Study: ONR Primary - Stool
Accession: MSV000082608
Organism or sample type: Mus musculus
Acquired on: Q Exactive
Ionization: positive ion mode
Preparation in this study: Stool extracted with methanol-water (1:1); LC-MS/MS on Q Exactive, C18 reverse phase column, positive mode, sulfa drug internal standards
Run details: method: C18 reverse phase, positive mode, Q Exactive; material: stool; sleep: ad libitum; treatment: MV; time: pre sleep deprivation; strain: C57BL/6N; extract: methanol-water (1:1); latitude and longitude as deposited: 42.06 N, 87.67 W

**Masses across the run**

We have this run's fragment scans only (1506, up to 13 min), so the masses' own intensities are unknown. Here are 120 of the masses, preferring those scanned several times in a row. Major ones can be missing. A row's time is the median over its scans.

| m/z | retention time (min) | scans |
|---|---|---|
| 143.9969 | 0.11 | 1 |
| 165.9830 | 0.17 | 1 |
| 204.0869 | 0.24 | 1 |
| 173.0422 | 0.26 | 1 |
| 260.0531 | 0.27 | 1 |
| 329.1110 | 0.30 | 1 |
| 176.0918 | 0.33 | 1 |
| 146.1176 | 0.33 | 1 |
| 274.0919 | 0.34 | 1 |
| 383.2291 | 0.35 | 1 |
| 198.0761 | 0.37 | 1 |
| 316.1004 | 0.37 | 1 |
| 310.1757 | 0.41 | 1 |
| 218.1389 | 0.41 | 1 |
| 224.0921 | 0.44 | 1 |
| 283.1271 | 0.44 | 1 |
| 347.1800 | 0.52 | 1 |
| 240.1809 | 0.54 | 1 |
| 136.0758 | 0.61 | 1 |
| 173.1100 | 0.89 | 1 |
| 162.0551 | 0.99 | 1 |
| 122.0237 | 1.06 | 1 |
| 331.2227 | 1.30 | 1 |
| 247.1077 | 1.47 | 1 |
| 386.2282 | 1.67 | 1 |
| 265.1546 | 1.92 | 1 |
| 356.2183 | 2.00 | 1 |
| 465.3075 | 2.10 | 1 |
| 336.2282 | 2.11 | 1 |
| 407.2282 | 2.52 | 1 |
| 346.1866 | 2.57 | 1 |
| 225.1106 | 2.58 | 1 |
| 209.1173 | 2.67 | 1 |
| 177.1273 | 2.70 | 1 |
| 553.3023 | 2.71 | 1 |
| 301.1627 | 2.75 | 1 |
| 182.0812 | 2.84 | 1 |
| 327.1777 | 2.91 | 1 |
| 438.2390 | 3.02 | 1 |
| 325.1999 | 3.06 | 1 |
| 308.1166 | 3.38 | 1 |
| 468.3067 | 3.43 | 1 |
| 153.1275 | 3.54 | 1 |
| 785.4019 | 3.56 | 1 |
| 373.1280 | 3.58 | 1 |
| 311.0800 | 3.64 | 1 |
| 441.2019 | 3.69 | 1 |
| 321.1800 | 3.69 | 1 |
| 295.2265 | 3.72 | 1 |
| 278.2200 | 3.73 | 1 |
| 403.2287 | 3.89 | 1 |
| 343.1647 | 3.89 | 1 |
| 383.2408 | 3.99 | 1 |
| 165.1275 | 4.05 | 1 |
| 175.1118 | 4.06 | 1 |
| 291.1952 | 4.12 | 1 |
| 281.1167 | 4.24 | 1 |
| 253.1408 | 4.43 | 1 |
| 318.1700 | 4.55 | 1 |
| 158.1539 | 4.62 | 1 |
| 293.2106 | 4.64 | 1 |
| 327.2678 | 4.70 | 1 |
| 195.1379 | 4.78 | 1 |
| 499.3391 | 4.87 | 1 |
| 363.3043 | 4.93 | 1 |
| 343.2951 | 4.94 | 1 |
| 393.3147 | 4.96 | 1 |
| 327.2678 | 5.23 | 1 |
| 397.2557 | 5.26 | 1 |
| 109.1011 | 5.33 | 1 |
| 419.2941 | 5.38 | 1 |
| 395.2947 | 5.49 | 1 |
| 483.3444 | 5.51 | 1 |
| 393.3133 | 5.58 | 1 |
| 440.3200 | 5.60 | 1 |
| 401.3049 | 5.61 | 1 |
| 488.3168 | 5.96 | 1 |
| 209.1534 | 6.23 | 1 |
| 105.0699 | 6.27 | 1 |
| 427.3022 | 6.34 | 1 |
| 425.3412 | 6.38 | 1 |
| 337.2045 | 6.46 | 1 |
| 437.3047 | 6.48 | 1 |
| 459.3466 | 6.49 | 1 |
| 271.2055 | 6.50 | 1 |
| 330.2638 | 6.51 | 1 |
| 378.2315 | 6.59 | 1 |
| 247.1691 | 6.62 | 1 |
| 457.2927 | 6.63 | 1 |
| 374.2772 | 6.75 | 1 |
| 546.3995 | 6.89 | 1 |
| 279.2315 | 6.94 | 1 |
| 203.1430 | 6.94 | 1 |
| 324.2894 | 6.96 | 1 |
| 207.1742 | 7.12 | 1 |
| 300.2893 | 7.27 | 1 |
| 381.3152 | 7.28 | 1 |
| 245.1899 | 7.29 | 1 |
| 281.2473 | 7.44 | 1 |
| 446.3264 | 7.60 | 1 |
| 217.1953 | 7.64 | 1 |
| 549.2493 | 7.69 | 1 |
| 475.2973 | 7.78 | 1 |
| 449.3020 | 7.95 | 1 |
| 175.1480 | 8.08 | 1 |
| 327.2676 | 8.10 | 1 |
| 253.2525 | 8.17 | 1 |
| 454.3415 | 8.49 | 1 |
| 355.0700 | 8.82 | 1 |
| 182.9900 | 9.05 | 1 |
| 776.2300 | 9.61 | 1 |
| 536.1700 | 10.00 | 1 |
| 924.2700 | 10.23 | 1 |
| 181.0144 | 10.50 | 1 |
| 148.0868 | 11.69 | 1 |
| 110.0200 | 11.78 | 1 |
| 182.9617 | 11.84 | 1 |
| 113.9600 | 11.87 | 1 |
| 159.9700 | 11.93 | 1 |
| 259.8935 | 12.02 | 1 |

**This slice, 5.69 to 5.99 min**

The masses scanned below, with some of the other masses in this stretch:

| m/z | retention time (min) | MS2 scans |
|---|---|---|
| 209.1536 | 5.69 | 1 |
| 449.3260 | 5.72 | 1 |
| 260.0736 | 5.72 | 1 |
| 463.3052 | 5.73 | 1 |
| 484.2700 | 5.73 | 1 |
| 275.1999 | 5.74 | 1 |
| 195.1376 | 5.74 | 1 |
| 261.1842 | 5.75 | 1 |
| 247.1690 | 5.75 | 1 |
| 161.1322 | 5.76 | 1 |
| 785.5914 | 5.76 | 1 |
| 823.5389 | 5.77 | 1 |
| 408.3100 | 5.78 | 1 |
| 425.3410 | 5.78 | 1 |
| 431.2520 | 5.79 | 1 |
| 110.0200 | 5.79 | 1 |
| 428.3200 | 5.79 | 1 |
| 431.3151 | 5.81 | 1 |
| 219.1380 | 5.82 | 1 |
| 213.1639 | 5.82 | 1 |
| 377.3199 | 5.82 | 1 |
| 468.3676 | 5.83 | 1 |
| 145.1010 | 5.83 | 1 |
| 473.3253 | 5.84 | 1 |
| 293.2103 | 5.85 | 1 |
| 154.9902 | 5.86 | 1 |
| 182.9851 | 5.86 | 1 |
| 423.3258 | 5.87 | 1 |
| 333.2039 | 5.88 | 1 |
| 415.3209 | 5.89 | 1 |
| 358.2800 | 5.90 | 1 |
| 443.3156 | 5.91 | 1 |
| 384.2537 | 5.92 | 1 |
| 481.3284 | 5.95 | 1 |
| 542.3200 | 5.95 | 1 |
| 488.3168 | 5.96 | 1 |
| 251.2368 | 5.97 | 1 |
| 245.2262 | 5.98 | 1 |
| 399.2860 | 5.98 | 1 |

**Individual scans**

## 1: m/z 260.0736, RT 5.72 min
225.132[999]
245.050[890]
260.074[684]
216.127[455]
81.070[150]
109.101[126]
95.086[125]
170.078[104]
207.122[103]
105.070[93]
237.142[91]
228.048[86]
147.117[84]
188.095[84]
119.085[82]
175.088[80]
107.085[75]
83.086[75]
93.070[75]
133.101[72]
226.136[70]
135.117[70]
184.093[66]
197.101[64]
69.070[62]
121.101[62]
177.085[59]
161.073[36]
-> Composition C14H14NO2S+; not identified further. A better scan would help confirm this.

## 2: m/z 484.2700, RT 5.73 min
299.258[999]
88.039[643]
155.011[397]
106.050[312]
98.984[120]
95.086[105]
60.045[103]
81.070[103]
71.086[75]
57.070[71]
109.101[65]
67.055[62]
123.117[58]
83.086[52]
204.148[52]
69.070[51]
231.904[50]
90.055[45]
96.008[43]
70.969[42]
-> A weak lead: LPS 15:0, C21H42NO9P, [M+H]+. Estimated probability 0.59.
Fragment ions: m/z 57.070 C4H9+ | m/z 60.045 C2H6NO+ | m/z 67.055 C5H7+ | m/z 69.070 C5H9+ | m/z 71.086 C5H11+ | m/z 81.070 C6H9+ | m/z 83.086 C6H11+ | m/z 88.039 C3H6NO2+ | m/z 90.055 C3H8NO2+ | m/z 95.086 C7H11+ | m/z 96.008 C4H2NO2+ | m/z 98.984 H4O4P+ | m/z 106.050 C3H8NO3+ | m/z 109.101 C8H13+ | m/z 123.117 C9H15+ | m/z 155.011 C3H8O5P+ | m/z 299.258 C18H35O3+

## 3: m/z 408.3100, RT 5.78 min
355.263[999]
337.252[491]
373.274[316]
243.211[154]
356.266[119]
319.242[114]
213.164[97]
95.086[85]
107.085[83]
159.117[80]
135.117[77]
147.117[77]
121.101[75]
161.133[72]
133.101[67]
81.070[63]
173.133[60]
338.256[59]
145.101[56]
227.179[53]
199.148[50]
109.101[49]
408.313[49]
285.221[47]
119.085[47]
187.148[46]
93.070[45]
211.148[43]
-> [M+NH4]+ of C24H38O4; a weak lead is 7alpha-hydroxy-3-oxo-5beta-cholan-24-oate, CC(CCC(=O)O)C1CCC2C3C(O)CC4CC(=O)CCC4(C)C3CCC12C or something close to it. Estimated probability 0.67. Likely class: Steroids and steroid derivatives.
Fragment ions: m/z 81.070 C6H9+ | m/z 93.070 C7H9+ | m/z 95.086 C7H11+ | m/z 107.085 C8H11+ | m/z 109.101 C8H13+ | m/z 119.085 C9H11+ | m/z 121.101 C9H13+ | m/z 133.101 C10H13+ | m/z 135.117 C10H15+ | m/z 145.101 C11H13+ | m/z 147.117 C11H15+ | m/z 159.117 C12H15+ | m/z 161.133 C12H17+ | m/z 173.133 C13H17+ | m/z 187.148 C14H19+ | m/z 199.148 C15H19+ | m/z 211.148 C16H19+ | m/z 213.164 C16H21+ | m/z 243.211 C18H27+ | m/z 319.242 C24H31+ | m/z 337.252 C24H33O+ | m/z 355.263 C24H35O2+ (loss of 2 H2O + NH3) | m/z 373.274 C24H37O3+ (loss of H2O + NH3) | m/z 408.313 C24H42NO4+ (precursor)

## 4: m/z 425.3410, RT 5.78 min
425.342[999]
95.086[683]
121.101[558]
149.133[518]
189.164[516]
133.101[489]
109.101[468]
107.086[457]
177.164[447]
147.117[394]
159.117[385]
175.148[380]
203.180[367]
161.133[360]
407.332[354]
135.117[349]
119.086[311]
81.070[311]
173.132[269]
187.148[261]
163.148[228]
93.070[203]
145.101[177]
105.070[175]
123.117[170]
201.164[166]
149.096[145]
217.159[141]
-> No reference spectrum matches. No confident formula. Losses from the precursor: H2O to 407.332. Small ions: 173.132 C13H17+, 163.148 C12H19+, 161.133 C12H17+, 159.117 C12H15+, 149.133 C11H17+, 149.096 C10H13O+, 147.117 C11H15+, 145.101 C11H13+, 135.117 C10H15+, 133.101 C10H13+, 123.117 C9H15+, 121.101 C9H13+, 119.086 C9H11+, 109.101 C8H13+, 107.086 C8H11+, 105.070 C8H9+, 95.086 C7H11+, 93.070 C7H9+, 81.070 C6H9+.

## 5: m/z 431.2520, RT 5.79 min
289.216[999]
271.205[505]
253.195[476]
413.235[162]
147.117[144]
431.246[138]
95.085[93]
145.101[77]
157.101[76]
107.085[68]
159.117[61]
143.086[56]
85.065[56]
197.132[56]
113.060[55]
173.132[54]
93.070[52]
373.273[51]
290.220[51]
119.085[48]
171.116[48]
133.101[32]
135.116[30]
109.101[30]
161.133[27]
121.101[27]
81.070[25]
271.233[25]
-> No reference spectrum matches. No confident formula. Small ions: 173.132 C13H17+, 159.117 C12H15+, 157.101 C12H13+, 147.117 C11H15+, 145.101 C11H13+, 143.086 C11H11+, 113.060 C6H9O2+, 107.085 C8H11+, 95.085 C7H11+, 93.070 C7H9+, 85.065 C5H9O+.

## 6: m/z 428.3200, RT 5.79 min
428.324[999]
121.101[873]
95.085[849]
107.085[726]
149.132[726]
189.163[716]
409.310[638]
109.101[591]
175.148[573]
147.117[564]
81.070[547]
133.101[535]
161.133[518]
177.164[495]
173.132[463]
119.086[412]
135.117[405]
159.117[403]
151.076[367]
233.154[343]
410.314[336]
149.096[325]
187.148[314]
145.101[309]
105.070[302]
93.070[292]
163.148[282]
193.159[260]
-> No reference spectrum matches. Formula candidates: C24H46NO3S+ 0.31. Small ions: 173.132 C13H17+, 163.148 C12H19+, 161.133 C12H17+, 159.117 C12H15+, 149.132 C11H17+, 149.096 C10H13O+, 147.117 C11H15+, 145.101 C11H13+, 135.117 C10H15+, 133.101 C10H13+, 121.101 C9H13+, 119.086 C9H11+, 109.101 C8H13+, 107.085 C8H11+, 105.070 C8H9+, 95.085 C7H11+, 93.070 C7H9+, 81.070 C6H9+.

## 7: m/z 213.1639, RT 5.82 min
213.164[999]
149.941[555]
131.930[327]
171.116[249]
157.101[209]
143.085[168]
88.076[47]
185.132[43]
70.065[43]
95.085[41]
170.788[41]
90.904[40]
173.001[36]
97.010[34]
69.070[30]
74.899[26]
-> Composition C16H21+; not identified further. May be an in-source fragment.

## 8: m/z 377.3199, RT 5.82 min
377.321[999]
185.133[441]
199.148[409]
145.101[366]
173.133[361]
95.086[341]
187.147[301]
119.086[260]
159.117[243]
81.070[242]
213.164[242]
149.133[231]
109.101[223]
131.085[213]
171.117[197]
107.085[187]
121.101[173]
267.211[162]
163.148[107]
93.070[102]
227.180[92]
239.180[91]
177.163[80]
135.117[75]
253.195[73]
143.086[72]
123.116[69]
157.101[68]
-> Best ion formula, uncertain: C28H41+. Estimated probability 0.74.
Fragment ions: m/z 81.070 C6H9+ | m/z 93.070 C7H9+ | m/z 95.086 C7H11+ | m/z 107.085 C8H11+ | m/z 109.101 C8H13+ | m/z 119.086 C9H11+ | m/z 121.101 C9H13+ | m/z 123.116 C9H15+ | m/z 131.085 C10H11+ | m/z 135.117 C10H15+ | m/z 143.086 C11H11+ | m/z 145.101 C11H13+ | m/z 149.133 C11H17+ | m/z 157.101 C12H13+ | m/z 159.117 C12H15+ | m/z 163.148 C12H19+ | m/z 171.117 C13H15+ | m/z 173.133 C13H17+ | m/z 177.163 C13H21+ | m/z 185.133 C14H17+ | m/z 187.147 C14H19+ | m/z 199.148 C15H19+ | m/z 213.164 C16H21+ | m/z 227.180 C17H23+ | m/z 239.180 C18H23+ | m/z 253.195 C19H25+ | m/z 267.211 C20H27+ | m/z 377.321 C28H41+ (precursor)

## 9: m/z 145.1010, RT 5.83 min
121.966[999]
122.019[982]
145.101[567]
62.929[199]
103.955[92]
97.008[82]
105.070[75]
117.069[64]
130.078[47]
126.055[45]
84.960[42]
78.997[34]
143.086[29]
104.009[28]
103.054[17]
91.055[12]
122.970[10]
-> Best ion formula, uncertain: C11H13+. May be an in-source fragment. Some main peaks are unassigned, so the spectrum may be mixed.

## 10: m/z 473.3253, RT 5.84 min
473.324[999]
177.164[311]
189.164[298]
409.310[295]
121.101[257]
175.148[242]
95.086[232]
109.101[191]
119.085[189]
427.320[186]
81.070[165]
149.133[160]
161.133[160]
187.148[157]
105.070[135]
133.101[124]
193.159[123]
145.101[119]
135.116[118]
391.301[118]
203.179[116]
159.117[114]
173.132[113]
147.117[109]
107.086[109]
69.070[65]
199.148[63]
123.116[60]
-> [M+Na]+ of C27H46O5, probably trihydroxycholestanoic acid, CC(CCCC(C)C1CCC2C3C(O)CC4CC(O)CCC4(C)C3CC(O)C12C)C(=O)O. This ion alone may not settle the call. Estimated probability 0.72.
Fragment ions: m/z 69.070 C5H9+ | m/z 81.070 C6H9+ | m/z 95.086 C7H11+ | m/z 105.070 C8H9+ | m/z 107.086 C8H11+ | m/z 109.101 C8H13+ | m/z 119.085 C9H11+ | m/z 121.101 C9H13+ | m/z 123.116 C9H15+ | m/z 133.101 C10H13+ | m/z 135.116 C10H15+ | m/z 145.101 C11H13+ | m/z 147.117 C11H15+ | m/z 149.133 C11H17+ | m/z 159.117 C12H15+ | m/z 161.133 C12H17+ | m/z 173.132 C13H17+ | m/z 175.148 C13H19+ | m/z 177.164 C13H21+ | m/z 187.148 C14H19+ | m/z 189.164 C14H21+ | m/z 193.159 C13H21O+ | m/z 199.148 C15H19+ | m/z 203.179 C15H23+ | m/z 427.320 C26H44NaO3+ (loss of CH2O2) | m/z 473.324 C27H46NaO5+ (precursor)

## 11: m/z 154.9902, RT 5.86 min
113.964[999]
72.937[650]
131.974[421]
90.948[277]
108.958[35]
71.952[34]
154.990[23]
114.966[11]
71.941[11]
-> Reads as inorganic or metal-containing ion. Estimated probability 0.80.

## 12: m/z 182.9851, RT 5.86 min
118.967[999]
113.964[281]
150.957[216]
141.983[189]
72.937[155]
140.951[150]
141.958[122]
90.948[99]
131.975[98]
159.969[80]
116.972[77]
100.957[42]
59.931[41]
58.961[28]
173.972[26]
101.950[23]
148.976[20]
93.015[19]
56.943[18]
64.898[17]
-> Reads as inorganic or metal-containing ion. Estimated probability 0.80.

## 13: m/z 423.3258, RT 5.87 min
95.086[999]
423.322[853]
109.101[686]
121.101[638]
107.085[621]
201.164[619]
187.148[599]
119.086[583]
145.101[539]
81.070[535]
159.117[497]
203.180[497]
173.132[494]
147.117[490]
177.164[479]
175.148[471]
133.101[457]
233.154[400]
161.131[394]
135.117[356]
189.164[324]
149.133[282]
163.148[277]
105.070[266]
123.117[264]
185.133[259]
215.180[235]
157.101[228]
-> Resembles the [M+H-H2O]+ spectrum of methyl betulonate (C=C(C)C1CCC2(C(=O)OC)CCC3(C)C(CCC4C5(C)CCC(=O)C(C)(C)C5CCC43C)C12, m/z 451.3571); the precursor differs by -C2H4. That gives C29H43O2+. The formula is firmer than the structure.
Fragment ions: m/z 81.070 C6H9+ | m/z 95.086 C7H11+ | m/z 105.070 C8H9+ | m/z 107.085 C8H11+ | m/z 109.101 C8H13+ | m/z 119.086 C9H11+ | m/z 121.101 C9H13+ | m/z 123.117 C9H15+ | m/z 133.101 C10H13+ | m/z 135.117 C10H15+ | m/z 145.101 C11H13+ | m/z 147.117 C11H15+ | m/z 149.133 C11H17+ | m/z 157.101 C12H13+ | m/z 159.117 C12H15+ | m/z 163.148 C12H19+ | m/z 173.132 C13H17+ | m/z 175.148 C13H19+ | m/z 177.164 C13H21+ | m/z 185.133 C14H17+ | m/z 187.148 C14H19+ | m/z 189.164 C14H21+ | m/z 201.164 C15H21+ | m/z 203.180 C15H23+ | m/z 215.180 C16H23+ | m/z 423.322 C29H43O2+ (precursor)

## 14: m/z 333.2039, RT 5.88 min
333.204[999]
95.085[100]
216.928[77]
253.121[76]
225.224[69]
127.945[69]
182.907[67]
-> Best ion formula, uncertain: C18H30NaO4+. A better scan would help confirm this.

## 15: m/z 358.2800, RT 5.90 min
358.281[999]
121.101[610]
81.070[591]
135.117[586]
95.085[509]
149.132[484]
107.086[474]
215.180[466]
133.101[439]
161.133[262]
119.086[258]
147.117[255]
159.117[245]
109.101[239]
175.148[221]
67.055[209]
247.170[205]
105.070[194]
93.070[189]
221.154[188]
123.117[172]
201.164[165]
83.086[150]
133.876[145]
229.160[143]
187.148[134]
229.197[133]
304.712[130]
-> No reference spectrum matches. No confident formula. Small ions: 149.132 C11H17+, 147.117 C11H15+, 135.117 C10H15+, 133.101 C10H13+, 123.117 C9H15+, 121.101 C9H13+, 119.086 C9H11+, 109.101 C8H13+, 107.086 C8H11+, 105.070 C8H9+, 95.085 C7H11+, 93.070 C7H9+, 83.086 C6H11+, 81.070 C6H9+, 67.055 C5H7+.

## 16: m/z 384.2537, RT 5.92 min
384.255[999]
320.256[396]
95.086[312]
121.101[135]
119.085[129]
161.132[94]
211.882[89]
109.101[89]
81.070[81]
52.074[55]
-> Best ion formula, uncertain: C24H34NO3+. The call may need more than this one scan. Estimated probability 0.55.
Fragment ions: m/z 81.070 C6H9+ | m/z 95.086 C7H11+ | m/z 109.101 C8H13+ | m/z 119.085 C9H11+ | m/z 121.101 C9H13+ | m/z 161.132 C12H17+ | m/z 384.255 C24H34NO3+ (precursor)

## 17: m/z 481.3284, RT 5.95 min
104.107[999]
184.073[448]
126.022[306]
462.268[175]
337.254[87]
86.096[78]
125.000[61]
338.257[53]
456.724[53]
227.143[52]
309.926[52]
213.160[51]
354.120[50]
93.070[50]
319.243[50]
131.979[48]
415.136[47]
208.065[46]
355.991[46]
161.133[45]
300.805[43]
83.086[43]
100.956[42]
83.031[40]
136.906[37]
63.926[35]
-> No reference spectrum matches. No confident formula. Small ions: 104.107 C5H14NO+, 86.096 C5H12N+. Possible markers: 104.107 (choline).

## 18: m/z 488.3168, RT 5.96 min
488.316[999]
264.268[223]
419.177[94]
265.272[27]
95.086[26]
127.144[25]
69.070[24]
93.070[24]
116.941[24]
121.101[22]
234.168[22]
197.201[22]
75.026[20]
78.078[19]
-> [M+Na]+ of C27H47NO3S; a weak lead is CSCCNC(=O)CCC(C)C1CCC2C3CCC4CC(O)CCC4(C)C3CC(O)C12C or something close to it. This ion alone may not settle the call. Estimated probability 0.52.
Fragment ions: m/z 69.070 C5H9+ | m/z 75.026 C3H7S+ | m/z 93.070 C7H9+ | m/z 95.086 C7H11+ | m/z 121.101 C9H13+ | m/z 264.268 C18H34N+ | m/z 488.316 C27H47NNaO3S+ (precursor)

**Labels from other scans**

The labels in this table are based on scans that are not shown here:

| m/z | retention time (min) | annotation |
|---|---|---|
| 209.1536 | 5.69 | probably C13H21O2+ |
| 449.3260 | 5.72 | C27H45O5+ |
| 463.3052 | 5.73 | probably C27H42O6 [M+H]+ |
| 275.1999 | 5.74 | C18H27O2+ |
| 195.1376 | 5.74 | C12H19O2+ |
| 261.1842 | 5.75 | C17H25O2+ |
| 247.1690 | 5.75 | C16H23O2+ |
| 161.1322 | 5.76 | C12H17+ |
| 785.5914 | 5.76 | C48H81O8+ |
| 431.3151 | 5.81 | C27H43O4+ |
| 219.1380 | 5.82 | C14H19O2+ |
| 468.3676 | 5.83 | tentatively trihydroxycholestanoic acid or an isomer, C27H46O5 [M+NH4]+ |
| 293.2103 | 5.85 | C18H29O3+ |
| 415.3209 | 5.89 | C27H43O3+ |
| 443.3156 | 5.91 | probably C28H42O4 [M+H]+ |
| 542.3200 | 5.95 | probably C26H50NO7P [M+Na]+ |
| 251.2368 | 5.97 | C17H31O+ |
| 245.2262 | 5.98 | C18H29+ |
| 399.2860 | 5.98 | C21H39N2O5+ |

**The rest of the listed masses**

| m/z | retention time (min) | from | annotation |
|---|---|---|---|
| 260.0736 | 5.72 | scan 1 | probably C14H14NO2S+ |
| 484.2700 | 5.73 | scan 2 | tentatively LPS 15:0, C21H42NO9P [M+H]+ |
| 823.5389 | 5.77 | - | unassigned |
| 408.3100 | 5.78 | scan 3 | tentatively 7alpha-hydroxy-3-oxo-5beta-cholan-24-oate or an isomer, C24H38O4 [M+NH4]+ |
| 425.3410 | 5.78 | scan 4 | unassigned |
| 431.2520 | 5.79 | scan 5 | unassigned |
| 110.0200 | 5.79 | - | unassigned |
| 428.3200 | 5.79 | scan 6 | unassigned |
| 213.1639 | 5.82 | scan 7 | probably C16H21+ |
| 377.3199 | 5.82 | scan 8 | tentatively C28H41+ |
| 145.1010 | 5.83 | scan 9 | tentatively C11H13+ (the spectrum may be mixed) |
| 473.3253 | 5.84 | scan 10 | likely trihydroxycholestanoic acid, C27H46O5 [M+Na]+ |
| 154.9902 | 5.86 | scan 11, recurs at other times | probably an inorganic or metal-containing ion (perhaps background, or a peak's tail) |
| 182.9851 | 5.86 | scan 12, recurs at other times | probably an inorganic or metal-containing ion (perhaps background, or a peak's tail) |
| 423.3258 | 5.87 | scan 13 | C29H43O2+ |
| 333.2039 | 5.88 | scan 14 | tentatively C18H30NaO4+ |
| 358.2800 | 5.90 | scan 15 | unassigned |
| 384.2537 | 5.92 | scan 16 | tentatively C24H34NO3+ |
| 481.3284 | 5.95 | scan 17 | unassigned |
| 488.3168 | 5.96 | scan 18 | tentatively CSCCNC(=O)CCC(C)C1CCC2C3CCC4CC(O)CCC4(C)C3CC(O)C12C or an isomer, C27H47NO3S [M+Na]+ |